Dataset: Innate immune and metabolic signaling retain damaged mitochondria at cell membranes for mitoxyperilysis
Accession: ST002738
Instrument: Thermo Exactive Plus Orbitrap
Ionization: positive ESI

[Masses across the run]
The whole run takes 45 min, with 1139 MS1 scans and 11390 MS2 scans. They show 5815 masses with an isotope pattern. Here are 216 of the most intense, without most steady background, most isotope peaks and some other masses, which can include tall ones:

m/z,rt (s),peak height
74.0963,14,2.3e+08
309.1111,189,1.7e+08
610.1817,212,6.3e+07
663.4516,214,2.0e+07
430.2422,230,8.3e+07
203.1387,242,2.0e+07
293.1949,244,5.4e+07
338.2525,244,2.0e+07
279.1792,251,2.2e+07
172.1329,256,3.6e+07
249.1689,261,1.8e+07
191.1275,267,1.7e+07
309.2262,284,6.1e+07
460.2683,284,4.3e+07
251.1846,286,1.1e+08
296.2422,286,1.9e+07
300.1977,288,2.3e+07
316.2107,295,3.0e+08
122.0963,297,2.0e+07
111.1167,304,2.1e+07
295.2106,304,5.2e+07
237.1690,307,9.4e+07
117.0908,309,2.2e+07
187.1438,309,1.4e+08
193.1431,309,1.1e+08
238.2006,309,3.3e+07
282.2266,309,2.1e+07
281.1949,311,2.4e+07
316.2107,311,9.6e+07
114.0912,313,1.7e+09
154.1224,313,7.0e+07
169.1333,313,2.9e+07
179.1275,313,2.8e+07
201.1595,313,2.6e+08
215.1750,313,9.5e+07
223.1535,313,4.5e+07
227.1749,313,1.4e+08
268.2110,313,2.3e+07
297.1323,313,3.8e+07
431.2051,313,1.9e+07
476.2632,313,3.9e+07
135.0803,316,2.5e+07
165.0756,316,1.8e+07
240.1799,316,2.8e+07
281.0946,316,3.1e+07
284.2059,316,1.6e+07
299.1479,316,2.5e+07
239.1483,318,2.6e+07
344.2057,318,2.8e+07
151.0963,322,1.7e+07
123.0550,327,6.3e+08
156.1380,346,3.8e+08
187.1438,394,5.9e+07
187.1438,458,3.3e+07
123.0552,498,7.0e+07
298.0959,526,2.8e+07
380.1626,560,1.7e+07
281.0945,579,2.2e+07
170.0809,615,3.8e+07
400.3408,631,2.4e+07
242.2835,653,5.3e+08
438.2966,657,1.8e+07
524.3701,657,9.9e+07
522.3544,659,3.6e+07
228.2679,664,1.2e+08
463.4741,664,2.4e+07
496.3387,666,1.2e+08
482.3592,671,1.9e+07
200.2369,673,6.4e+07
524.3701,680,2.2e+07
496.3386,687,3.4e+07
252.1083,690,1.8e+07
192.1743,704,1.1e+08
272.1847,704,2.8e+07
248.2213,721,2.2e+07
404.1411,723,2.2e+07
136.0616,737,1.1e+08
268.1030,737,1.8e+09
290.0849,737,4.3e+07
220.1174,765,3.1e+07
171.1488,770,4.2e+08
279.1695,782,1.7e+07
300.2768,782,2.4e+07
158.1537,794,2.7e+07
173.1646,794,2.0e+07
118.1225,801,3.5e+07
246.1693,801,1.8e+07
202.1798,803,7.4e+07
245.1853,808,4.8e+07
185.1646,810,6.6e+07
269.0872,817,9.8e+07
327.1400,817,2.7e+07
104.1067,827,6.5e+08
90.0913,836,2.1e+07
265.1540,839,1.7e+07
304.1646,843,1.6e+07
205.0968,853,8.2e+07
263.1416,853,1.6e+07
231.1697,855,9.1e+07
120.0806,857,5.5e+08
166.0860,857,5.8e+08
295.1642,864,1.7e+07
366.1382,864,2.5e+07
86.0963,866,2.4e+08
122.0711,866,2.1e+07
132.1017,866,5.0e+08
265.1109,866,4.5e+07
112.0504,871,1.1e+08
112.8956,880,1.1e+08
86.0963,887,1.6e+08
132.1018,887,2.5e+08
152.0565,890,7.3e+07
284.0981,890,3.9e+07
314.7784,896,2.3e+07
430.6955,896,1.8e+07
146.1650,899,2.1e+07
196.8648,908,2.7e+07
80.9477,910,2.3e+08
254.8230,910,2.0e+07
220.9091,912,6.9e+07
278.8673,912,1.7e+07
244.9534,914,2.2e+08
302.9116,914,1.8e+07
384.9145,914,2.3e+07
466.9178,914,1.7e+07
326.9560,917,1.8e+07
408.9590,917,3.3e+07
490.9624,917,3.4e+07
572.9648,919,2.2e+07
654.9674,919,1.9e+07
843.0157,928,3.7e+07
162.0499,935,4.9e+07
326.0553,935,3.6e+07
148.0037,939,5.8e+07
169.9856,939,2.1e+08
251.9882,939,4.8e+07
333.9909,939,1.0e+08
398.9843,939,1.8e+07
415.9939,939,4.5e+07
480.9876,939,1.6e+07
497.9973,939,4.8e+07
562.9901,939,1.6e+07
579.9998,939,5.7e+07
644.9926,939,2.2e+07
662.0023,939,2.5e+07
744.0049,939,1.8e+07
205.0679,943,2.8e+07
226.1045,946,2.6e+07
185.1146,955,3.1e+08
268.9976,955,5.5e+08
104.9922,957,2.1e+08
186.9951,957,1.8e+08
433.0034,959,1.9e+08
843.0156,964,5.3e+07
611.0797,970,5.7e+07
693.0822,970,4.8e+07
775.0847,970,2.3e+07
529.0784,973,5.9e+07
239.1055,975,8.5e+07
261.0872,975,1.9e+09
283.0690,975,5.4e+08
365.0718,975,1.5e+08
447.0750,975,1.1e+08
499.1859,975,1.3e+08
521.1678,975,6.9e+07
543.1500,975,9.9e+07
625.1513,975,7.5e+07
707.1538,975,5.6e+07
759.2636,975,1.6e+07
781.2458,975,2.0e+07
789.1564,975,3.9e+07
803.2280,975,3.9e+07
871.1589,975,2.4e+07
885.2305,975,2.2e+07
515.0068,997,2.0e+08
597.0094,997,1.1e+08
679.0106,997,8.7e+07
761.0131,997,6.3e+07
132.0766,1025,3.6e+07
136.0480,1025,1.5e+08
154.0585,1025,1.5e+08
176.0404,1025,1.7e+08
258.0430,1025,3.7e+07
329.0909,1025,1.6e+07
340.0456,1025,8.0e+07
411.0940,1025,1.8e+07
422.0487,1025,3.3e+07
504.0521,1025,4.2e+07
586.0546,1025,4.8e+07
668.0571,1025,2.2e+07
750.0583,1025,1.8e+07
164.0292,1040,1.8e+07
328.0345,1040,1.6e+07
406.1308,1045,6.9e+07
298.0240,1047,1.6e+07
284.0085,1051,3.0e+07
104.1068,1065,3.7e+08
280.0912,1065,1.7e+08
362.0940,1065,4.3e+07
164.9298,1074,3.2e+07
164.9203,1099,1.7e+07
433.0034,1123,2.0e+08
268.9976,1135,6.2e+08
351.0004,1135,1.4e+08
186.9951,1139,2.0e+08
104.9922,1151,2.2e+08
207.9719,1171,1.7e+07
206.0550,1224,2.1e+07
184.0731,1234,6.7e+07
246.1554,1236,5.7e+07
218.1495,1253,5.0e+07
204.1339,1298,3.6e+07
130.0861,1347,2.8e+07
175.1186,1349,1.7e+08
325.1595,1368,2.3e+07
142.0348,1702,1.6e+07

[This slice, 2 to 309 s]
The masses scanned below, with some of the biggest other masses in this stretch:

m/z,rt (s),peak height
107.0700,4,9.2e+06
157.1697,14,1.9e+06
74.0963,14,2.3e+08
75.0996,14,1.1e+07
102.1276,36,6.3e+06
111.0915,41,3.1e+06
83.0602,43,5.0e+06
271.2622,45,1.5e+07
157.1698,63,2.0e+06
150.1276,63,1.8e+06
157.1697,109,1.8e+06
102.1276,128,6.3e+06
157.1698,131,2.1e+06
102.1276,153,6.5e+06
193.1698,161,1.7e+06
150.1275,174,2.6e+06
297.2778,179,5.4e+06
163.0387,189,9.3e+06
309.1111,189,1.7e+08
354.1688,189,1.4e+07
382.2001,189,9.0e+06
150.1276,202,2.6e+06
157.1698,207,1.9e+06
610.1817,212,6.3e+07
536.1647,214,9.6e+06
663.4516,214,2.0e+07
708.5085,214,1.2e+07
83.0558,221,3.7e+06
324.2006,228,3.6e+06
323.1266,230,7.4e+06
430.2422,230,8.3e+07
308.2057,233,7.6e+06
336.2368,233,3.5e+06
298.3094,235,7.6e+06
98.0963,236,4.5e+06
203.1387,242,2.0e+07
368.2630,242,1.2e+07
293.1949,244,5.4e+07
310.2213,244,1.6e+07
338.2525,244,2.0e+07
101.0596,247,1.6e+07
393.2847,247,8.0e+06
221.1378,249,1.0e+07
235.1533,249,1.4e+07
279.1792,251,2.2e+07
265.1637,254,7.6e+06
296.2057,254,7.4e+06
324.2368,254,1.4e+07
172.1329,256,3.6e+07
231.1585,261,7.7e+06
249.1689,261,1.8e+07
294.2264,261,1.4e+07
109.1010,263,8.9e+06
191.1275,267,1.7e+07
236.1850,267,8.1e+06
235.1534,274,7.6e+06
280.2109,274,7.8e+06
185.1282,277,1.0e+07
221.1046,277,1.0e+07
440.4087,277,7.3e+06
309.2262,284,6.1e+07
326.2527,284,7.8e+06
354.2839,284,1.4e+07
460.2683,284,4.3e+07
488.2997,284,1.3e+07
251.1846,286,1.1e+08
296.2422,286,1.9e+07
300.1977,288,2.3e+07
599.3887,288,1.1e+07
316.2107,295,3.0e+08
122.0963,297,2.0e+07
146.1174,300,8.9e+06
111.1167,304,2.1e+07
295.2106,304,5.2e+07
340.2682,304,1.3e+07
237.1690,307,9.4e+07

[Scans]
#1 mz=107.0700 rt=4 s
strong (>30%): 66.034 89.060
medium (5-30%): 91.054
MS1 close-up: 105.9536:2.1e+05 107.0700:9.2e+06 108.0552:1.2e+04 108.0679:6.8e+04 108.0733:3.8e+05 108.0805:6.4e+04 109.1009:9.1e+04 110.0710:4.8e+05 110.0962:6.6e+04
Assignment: Likely formula C4H10O3 ([M+H]+, ion C4H11O3+).
Fragment ions:
m/z 89.060 C4H9O2+ loss of H2O
Chance of each structure for C4H10O3 [M+H]+:
0.46 Diethylene glycol, OCCOCCO
0.54 none of these

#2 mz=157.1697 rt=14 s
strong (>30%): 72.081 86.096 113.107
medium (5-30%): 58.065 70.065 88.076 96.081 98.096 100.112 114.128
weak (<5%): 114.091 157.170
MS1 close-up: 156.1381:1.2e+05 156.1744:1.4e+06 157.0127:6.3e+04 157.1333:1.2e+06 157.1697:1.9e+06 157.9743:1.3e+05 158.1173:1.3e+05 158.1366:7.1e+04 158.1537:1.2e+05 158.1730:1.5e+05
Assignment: Likely formula C9H20N2 ([M+H]+, ion C9H21N2+).
Fragment ions:
m/z 58.065 C3H8N+ loss of C6H13N
m/z 70.065 C4H8N+ loss of C5H13N
m/z 72.081 C4H10N+ loss of C5H11N
m/z 86.096 C5H12N+ loss of C4H9N
m/z 98.096 C6H12N+ loss of C3H9N
m/z 100.112 C6H14N+ loss of C3H7N
m/z 113.107 C6H13N2+ loss of C3H8
m/z 114.128 C7H16N+ loss of C2H5N
m/z 157.170 C9H21N2+ (precursor)

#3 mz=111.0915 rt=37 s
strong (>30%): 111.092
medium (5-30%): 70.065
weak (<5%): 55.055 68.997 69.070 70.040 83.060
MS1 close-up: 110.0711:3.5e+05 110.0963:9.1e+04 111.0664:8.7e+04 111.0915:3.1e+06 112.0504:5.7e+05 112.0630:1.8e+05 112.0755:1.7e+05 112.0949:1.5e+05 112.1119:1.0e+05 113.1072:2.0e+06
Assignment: Composition C6H11N2+; not identified further.
Fragment ions:
m/z 55.055 C4H7+ loss of C2H4N2
m/z 69.070 C5H9+ loss of CH2N2
m/z 70.065 C4H8N+ loss of C2H3N
m/z 83.060 C4H7N2+ loss of C2H4
m/z 111.092 C6H11N2+ (precursor)

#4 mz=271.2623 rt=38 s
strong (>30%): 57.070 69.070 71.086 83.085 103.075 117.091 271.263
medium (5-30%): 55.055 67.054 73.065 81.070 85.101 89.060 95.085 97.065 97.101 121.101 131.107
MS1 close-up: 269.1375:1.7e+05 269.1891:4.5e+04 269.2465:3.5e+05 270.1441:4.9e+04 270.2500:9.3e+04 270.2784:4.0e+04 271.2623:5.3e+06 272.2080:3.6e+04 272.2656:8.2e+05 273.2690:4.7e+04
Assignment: Likely formula C17H34O2 ([M+H]+, ion C17H35O2+).
Fragment ions:
m/z 55.055 C4H7+
m/z 57.070 C4H9+
m/z 67.054 C5H7+
m/z 69.070 C5H9+
m/z 71.086 C5H11+
m/z 73.065 C4H9O+ loss of C13H26O
m/z 81.070 C6H9+
m/z 83.085 C6H11+ loss of C11H24O2
m/z 85.101 C6H13+ loss of C11H22O2
m/z 95.085 C7H11+
m/z 97.065 C6H9O+
m/z 97.101 C7H13+ loss of C10H22O2
m/z 103.075 C5H11O2+ loss of C12H24
m/z 117.091 C6H13O2+ loss of C11H22
m/z 121.101 C9H13+
m/z 131.107 C7H15O2+ loss of C10H20
m/z 271.263 C17H35O2+ (precursor)
Chance of each structure for C17H34O2 [M+H]+:
0.19 Methyl hexadecanoate, CCCCCCCCCCCCCCCC(=O)OC
0.81 none of these

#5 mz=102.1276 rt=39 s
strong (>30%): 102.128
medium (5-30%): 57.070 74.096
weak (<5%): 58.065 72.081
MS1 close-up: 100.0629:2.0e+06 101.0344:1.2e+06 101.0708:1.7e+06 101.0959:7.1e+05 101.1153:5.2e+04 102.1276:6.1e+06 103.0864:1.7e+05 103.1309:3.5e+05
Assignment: Likely formula C6H15N ([M+H]+, ion C6H16N+). Likely class: Organonitrogen compounds.
Fragment ions:
m/z 57.070 C4H9+ loss of C2H7N
m/z 58.065 C3H8N+ loss of C3H8
m/z 72.081 C4H10N+ loss of C2H6
m/z 74.096 C4H12N+ loss of C2H4
m/z 102.128 C6H16N+ (precursor)
Chance of each structure for C6H15N [M+H]+:
0.41 Triethylamine, CCN(CC)CC
0.11 hexylamine, CCCCCCN
0.07 methanidyl(pentan-2-yl)azanium, [CH2-][NH2+]C(C)CCC
0.41 none of these

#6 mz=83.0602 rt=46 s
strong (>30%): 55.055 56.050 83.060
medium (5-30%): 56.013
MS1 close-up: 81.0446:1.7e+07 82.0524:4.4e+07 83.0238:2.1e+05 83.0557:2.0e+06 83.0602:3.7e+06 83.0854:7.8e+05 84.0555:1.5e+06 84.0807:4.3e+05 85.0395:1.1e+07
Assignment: Likely formula C4H6N2 ([M+H]+, ion C4H7N2+).
Fragment ions:
m/z 56.050 C3H6N+ loss of HCN
m/z 83.060 C4H7N2+ (precursor)
Chance of each structure for C4H6N2 [M+H]+:
0.11 Fomepizole, Cc1cn[nH]c1
0.04 4-methylimidazole, Cc1cnc[nH]1
0.85 none of these

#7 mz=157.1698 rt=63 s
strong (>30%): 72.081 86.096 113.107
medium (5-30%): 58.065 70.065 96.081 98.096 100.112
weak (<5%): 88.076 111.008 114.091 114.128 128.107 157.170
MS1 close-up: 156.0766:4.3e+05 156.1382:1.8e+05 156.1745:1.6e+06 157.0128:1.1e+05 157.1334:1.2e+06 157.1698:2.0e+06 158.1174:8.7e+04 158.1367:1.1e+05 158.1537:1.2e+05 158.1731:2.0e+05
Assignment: Likely formula C9H20N2 ([M+H]+, ion C9H21N2+).
Fragment ions:
m/z 58.065 C3H8N+ loss of C6H13N
m/z 70.065 C4H8N+ loss of C5H13N
m/z 72.081 C4H10N+ loss of C5H11N
m/z 86.096 C5H12N+ loss of C4H9N
m/z 98.096 C6H12N+ loss of C3H9N
m/z 100.112 C6H14N+ loss of C3H7N
m/z 113.107 C6H13N2+ loss of C3H8
m/z 114.128 C7H16N+ loss of C2H5N
m/z 157.170 C9H21N2+ (precursor)

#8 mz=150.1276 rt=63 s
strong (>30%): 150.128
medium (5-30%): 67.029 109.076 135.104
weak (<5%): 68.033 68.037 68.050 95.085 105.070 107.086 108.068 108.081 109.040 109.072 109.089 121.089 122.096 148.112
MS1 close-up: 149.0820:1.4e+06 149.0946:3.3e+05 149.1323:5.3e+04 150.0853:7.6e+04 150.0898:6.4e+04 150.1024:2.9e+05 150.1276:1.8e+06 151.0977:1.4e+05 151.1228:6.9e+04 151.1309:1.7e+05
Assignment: Composition C10H16N+; not identified further.

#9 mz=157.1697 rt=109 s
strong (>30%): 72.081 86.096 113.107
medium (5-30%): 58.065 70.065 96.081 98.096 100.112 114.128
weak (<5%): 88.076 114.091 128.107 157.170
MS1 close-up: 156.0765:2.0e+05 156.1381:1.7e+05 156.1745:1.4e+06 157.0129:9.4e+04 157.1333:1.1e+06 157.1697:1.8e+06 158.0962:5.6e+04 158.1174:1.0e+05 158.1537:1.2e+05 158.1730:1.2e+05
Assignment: Likely formula C9H20N2 ([M+H]+, ion C9H21N2+).
Fragment ions:
m/z 58.065 C3H8N+ loss of C6H13N
m/z 70.065 C4H8N+ loss of C5H13N
m/z 72.081 C4H10N+ loss of C5H11N
m/z 86.096 C5H12N+ loss of C4H9N
m/z 98.096 C6H12N+ loss of C3H9N
m/z 100.112 C6H14N+ loss of C3H7N
m/z 113.107 C6H13N2+ loss of C3H8
m/z 114.128 C7H16N+ loss of C2H5N
m/z 157.170 C9H21N2+ (precursor)

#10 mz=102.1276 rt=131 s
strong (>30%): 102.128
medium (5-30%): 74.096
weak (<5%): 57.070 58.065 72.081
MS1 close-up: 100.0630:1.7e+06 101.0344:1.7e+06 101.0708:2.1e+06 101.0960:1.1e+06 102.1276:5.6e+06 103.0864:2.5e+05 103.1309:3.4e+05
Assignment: Likely formula C6H15N ([M+H]+, ion C6H16N+).
Fragment ions:
m/z 57.070 C4H9+ loss of C2H7N
m/z 58.065 C3H8N+ loss of C3H8
m/z 72.081 C4H10N+ loss of C2H6
m/z 74.096 C4H12N+ loss of C2H4
m/z 102.128 C6H16N+ (precursor)
Chance of each structure for C6H15N [M+H]+:
0.44 Triethylamine, CCN(CC)CC
0.56 none of these

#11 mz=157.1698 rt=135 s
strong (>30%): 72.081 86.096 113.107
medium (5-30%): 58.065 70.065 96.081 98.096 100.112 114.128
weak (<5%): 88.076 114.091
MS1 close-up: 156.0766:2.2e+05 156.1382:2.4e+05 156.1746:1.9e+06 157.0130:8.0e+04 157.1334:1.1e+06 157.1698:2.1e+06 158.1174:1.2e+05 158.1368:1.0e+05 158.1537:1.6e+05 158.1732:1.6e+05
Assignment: Likely formula C9H20N2 ([M+H]+, ion C9H21N2+).
Fragment ions:
m/z 58.065 C3H8N+ loss of C6H13N
m/z 70.065 C4H8N+ loss of C5H13N
m/z 72.081 C4H10N+ loss of C5H11N
m/z 86.096 C5H12N+ loss of C4H9N
m/z 98.096 C6H12N+ loss of C3H9N
m/z 100.112 C6H14N+ loss of C3H7N
m/z 113.107 C6H13N2+ loss of C3H8
m/z 114.128 C7H16N+ loss of C2H5N

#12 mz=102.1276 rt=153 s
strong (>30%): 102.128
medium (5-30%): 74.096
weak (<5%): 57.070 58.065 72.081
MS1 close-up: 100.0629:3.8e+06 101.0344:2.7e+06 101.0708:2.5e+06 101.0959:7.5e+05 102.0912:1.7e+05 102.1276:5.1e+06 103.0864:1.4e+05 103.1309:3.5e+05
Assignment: Likely formula C6H15N ([M+H]+, ion C6H16N+).
Fragment ions:
m/z 57.070 C4H9+ loss of C2H7N
m/z 58.065 C3H8N+ loss of C3H8
m/z 72.081 C4H10N+ loss of C2H6
m/z 74.096 C4H12N+ loss of C2H4
m/z 102.128 C6H16N+ (precursor)
Chance of each structure for C6H15N [M+H]+:
0.44 Triethylamine, CCN(CC)CC
0.56 none of these

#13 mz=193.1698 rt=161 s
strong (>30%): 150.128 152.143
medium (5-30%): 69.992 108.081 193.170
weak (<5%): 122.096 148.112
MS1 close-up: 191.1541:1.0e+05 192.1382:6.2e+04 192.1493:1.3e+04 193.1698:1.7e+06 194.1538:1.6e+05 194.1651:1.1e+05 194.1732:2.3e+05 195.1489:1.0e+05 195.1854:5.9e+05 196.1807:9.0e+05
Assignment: Ion formula probably C12H21N2+.
Fragment ions:
m/z 108.081 C7H10N+ loss of C5H11N
m/z 148.112 C10H14N+ loss of C2H7N
m/z 150.128 C10H16N+ loss of C2H5N
m/z 152.143 C10H18N+ loss of C2H3N
m/z 193.170 C12H21N2+ (precursor)

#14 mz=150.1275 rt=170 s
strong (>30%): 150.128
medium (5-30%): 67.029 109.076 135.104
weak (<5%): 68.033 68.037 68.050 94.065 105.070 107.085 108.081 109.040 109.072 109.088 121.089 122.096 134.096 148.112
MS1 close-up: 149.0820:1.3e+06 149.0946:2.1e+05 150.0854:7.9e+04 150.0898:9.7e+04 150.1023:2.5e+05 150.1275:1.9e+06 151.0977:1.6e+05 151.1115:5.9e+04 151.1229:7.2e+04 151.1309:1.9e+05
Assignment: Composition C10H16N+; not identified further.

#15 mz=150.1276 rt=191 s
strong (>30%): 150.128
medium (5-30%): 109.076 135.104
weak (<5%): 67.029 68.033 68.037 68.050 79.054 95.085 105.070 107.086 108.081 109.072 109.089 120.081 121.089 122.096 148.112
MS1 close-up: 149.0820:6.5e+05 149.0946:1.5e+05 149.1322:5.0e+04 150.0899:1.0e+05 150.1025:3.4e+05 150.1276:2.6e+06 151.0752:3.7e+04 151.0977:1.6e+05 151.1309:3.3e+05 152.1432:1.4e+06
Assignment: Composition C10H16N+; not identified further.
Fragment ions:
m/z 68.050 C4H6N+ loss of C6H10
m/z 79.054 C6H7+ loss of C4H9N
m/z 95.085 C7H11+ loss of C3H5N
m/z 105.070 C8H9+ loss of C2H7N
m/z 107.086 C8H11+ loss of C2H5N
m/z 108.081 C7H10N+ loss of C3H6
m/z 120.081 C8H10N+ loss of C2H6
m/z 122.096 C8H12N+ loss of C2H4
m/z 135.104 C9H13N+•
m/z 150.128 C10H16N+ (precursor)

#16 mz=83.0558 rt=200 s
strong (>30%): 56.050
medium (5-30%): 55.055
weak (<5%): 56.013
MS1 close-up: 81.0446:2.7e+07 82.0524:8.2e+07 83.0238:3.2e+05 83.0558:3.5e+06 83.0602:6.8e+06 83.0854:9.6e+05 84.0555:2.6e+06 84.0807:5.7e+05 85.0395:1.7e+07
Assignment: No formula scored well. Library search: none. The spectrum may be mixed.

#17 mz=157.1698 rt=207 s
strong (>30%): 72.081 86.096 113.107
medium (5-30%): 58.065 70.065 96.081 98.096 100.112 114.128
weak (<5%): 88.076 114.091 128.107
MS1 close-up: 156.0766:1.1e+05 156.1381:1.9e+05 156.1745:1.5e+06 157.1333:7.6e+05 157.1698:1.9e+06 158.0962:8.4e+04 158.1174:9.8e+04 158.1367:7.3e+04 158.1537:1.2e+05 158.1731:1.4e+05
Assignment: Likely formula C9H20N2 ([M+H]+, ion C9H21N2+).
Fragment ions:
m/z 58.065 C3H8N+ loss of C6H13N
m/z 70.065 C4H8N+ loss of C5H13N
m/z 72.081 C4H10N+ loss of C5H11N
m/z 86.096 C5H12N+ loss of C4H9N
m/z 98.096 C6H12N+ loss of C3H9N
m/z 100.112 C6H14N+ loss of C3H7N
m/z 113.107 C6H13N2+ loss of C3H8
m/z 114.128 C7H16N+ loss of C2H5N

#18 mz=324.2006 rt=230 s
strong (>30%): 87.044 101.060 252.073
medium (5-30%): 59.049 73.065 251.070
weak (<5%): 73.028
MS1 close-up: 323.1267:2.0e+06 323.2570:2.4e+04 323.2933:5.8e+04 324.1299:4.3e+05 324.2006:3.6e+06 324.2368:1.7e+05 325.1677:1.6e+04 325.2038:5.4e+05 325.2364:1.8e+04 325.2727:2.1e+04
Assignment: Fragments with one fitting formula: 101.060 C5H9O2+, 87.044 C4H7O2+, 73.065 C4H9O+, 59.049 C3H7O+. No formula scored well. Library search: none.

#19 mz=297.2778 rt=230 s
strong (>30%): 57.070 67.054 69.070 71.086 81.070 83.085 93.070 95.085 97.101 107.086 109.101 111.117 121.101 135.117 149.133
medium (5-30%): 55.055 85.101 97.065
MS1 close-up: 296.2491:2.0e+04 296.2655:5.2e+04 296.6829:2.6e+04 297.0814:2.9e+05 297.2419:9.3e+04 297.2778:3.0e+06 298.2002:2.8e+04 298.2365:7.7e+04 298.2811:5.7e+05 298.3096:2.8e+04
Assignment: A weak lead: FA 18:1 methyl ester, C19H36O2, [M+H]+.
Fragment ions:
m/z 55.055 C4H7+
m/z 57.070 C4H9+
m/z 67.054 C5H7+
m/z 69.070 C5H9+
m/z 71.086 C5H11+
m/z 81.070 C6H9+
m/z 83.085 C6H11+
m/z 85.101 C6H13+
m/z 93.070 C7H9+
m/z 95.085 C7H11+
m/z 97.065 C6H9O+
m/z 97.101 C7H13+
m/z 107.086 C8H11+
m/z 109.101 C8H13+ loss of C11H24O2
m/z 111.117 C8H15+ loss of C11H22O2
m/z 121.101 C9H13+
m/z 135.117 C10H15+
m/z 149.133 C11H17+

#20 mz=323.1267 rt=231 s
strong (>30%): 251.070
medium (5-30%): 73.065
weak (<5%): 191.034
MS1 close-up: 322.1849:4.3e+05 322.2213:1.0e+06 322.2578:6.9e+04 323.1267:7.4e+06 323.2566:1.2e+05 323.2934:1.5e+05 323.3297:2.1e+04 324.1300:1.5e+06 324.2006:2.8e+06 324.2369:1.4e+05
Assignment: Putatively Pyranocoumarin (C20H18O4, [M+H]+): COC1(C)CC(c2ccccc2)c2c(c3ccccc3oc2=O)O1.
Fragment ions:
m/z 73.065 C4H9O+
m/z 191.034 C10H7O4+ loss of C10H12
m/z 251.070 C16H11O3+ loss of C4H8O

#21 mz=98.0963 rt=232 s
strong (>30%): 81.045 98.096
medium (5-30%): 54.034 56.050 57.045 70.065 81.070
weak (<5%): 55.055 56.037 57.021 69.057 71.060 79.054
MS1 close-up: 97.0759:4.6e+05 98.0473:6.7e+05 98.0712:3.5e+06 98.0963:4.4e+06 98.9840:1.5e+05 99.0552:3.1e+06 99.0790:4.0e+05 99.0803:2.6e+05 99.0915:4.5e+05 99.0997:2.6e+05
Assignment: Likely formula C6H11N ([M+H]+, ion C6H12N+).

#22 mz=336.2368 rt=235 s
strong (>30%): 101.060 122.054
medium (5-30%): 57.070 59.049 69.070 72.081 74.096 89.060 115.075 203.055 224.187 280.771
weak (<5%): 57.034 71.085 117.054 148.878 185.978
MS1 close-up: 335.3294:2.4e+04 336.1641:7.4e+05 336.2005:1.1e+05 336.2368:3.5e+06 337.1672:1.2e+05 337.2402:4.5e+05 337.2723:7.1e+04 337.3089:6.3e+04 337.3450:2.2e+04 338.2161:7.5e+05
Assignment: Ion formula probably C16H34NO6+. This ion alone may not settle the call.
Fragment ions:
m/z 57.034 C3H5O+
m/z 57.070 C4H9+
m/z 59.049 C3H7O+
m/z 69.070 C5H9+
m/z 72.081 C4H10N+
m/z 74.096 C4H12N+
m/z 89.060 C4H9O2+
m/z 101.060 C5H9O2+
m/z 115.075 C6H11O2+
m/z 117.054 C5H9O3+

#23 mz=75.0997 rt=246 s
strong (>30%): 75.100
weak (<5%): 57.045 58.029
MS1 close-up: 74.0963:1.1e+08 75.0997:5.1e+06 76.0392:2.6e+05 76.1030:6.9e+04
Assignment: Ion formula probably C4H12N+. The selected precursor is its M+1 isotope peak.

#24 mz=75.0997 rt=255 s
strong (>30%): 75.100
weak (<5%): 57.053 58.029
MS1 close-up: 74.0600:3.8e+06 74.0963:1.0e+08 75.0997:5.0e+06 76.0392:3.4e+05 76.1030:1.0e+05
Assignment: Composition C4H12N+; not identified further. The selected precursor is its M+1 isotope peak.

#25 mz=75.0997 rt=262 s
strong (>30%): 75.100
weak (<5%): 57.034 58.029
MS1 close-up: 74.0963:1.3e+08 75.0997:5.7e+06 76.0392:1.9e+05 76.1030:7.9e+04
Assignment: Ion formula probably C4H12N+. The selected precursor is its M+1 isotope peak.

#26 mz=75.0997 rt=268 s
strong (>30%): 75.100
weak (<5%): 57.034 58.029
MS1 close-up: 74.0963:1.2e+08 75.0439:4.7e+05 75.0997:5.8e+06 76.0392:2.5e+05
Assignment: Composition C4H12N+; not identified further. The selected precursor is its M+1 isotope peak.

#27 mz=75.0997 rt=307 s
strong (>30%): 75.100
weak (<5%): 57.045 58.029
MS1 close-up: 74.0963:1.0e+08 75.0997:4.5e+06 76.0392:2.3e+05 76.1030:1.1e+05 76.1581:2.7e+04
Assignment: Ion formula probably C4H12N+. The selected precursor is its M+1 isotope peak.

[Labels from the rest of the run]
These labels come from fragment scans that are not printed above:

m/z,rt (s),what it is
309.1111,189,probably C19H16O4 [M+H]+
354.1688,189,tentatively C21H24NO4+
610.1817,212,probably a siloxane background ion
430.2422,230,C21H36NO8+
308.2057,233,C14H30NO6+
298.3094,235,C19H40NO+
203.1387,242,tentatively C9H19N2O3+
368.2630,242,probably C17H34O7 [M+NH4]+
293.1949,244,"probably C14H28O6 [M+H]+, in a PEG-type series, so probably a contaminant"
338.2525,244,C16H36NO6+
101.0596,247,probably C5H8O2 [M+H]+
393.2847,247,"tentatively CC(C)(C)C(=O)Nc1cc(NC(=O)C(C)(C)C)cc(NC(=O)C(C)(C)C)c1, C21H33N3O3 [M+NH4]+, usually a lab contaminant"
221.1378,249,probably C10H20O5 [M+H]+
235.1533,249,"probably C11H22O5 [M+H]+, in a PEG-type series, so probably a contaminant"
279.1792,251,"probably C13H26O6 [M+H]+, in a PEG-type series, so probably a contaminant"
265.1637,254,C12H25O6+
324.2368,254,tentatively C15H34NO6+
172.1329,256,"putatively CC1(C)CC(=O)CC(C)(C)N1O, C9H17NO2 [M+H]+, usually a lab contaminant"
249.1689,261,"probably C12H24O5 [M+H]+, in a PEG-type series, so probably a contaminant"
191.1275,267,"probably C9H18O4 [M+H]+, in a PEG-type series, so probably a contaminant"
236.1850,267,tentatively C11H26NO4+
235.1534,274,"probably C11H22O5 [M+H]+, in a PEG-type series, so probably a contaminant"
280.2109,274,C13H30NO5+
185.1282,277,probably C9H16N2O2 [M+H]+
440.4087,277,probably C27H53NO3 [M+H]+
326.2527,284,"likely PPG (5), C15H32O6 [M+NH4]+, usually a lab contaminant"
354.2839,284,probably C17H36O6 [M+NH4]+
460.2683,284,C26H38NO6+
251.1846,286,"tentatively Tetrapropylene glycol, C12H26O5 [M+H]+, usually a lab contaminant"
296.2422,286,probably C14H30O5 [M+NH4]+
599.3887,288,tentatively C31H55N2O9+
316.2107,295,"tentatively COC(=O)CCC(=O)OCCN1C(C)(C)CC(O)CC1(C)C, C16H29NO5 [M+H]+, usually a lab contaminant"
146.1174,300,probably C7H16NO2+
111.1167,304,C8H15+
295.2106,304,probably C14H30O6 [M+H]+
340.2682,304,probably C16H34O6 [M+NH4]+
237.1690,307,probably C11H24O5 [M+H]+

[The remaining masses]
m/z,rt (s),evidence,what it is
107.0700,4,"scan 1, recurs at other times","probably C4H10O3 [M+H]+ (perhaps background, or a peak's tail)"
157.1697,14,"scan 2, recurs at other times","probably C9H20N2 [M+H]+ (perhaps background, or a peak's tail)"
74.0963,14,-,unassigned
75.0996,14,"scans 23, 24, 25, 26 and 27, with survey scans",probably an isotope peak of 74.0963
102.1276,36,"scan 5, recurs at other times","probably C6H15N [M+H]+ (perhaps background, or a peak's tail)"
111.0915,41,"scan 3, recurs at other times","C6H11N2+ (perhaps background, or a peak's tail)"
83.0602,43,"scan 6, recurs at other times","probably C4H6N2 [M+H]+ (perhaps background, or a peak's tail)"
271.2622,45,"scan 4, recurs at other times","probably C17H34O2 [M+H]+ (perhaps background, or a peak's tail)"
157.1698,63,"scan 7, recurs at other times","probably C9H20N2 [M+H]+ (perhaps background, or a peak's tail)"
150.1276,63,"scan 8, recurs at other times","probably C10H16N+ (perhaps background, or a peak's tail)"
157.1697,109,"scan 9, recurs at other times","probably C9H20N2 [M+H]+ (perhaps background, or a peak's tail)"
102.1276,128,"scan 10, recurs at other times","probably C6H15N [M+H]+ (perhaps background, or a peak's tail)"
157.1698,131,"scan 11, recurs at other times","probably C9H20N2 [M+H]+ (perhaps background, or a peak's tail)"
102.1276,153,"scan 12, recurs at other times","probably C6H15N [M+H]+ (perhaps background, or a peak's tail)"
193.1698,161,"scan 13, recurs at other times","tentatively C12H21N2+ (perhaps background, or a peak's tail)"
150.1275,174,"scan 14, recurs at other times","probably C10H16N+ (perhaps background, or a peak's tail)"
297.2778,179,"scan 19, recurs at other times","tentatively FA 18:1 methyl ester, C19H36O2 [M+H]+ (perhaps background, or a peak's tail)"
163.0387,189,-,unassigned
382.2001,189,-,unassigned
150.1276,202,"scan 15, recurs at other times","C10H16N+ (perhaps background, or a peak's tail)"
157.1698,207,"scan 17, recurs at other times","probably C9H20N2 [M+H]+ (perhaps background, or a peak's tail)"
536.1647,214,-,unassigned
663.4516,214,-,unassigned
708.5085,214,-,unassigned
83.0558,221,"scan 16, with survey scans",probably an isotope peak of 82.0524
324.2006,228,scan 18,unassigned
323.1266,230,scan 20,"putatively Pyranocoumarin, C20H18O4 [M+H]+"
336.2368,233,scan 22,tentatively C16H34NO6+
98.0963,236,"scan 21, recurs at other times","probably C6H11N [M+H]+ (perhaps background, or a peak's tail)"
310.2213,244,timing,"probably [M+NH4]+ of the molecule that gives 293.1949 (C14H28O6), in a PEG-type series, so probably a contaminant"
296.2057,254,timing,"probably [M+NH4]+ of the molecule that gives 279.1792 (C13H26O6), in a PEG-type series, so probably a contaminant"
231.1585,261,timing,"probably [M+H-H2O]+ of the molecule that gives 249.1689 (C12H24O5), in a PEG-type series, so probably a contaminant"
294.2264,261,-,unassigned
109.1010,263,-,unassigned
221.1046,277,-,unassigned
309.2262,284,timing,"probably [M+H]+ of the molecule that gives 326.2527 (likely PPG (5)), usually a lab contaminant"
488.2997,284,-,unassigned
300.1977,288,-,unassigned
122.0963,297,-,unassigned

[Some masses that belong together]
- At 244 s, 2 masses probably come from one molecule, C14H28O6, in a PEG-type series, so probably a contaminant: 293.1949 [M+H]+ and 310.2213 [M+NH4]+.
- At 251 s, 2 masses probably come from one molecule, C13H26O6, in a PEG-type series, so probably a contaminant: 279.1792 [M+H]+ and 296.2057 [M+NH4]+.
- At 261 s, 2 masses probably come from one molecule, C12H24O5, in a PEG-type series, so probably a contaminant: 249.1689 [M+H]+ and 231.1585 [M+H-H2O]+.
- At 284 s, 2 masses probably come from one molecule, likely PPG (5) (C15H32O6), usually a lab contaminant: 326.2527 [M+NH4]+ and 309.2262 [M+H]+.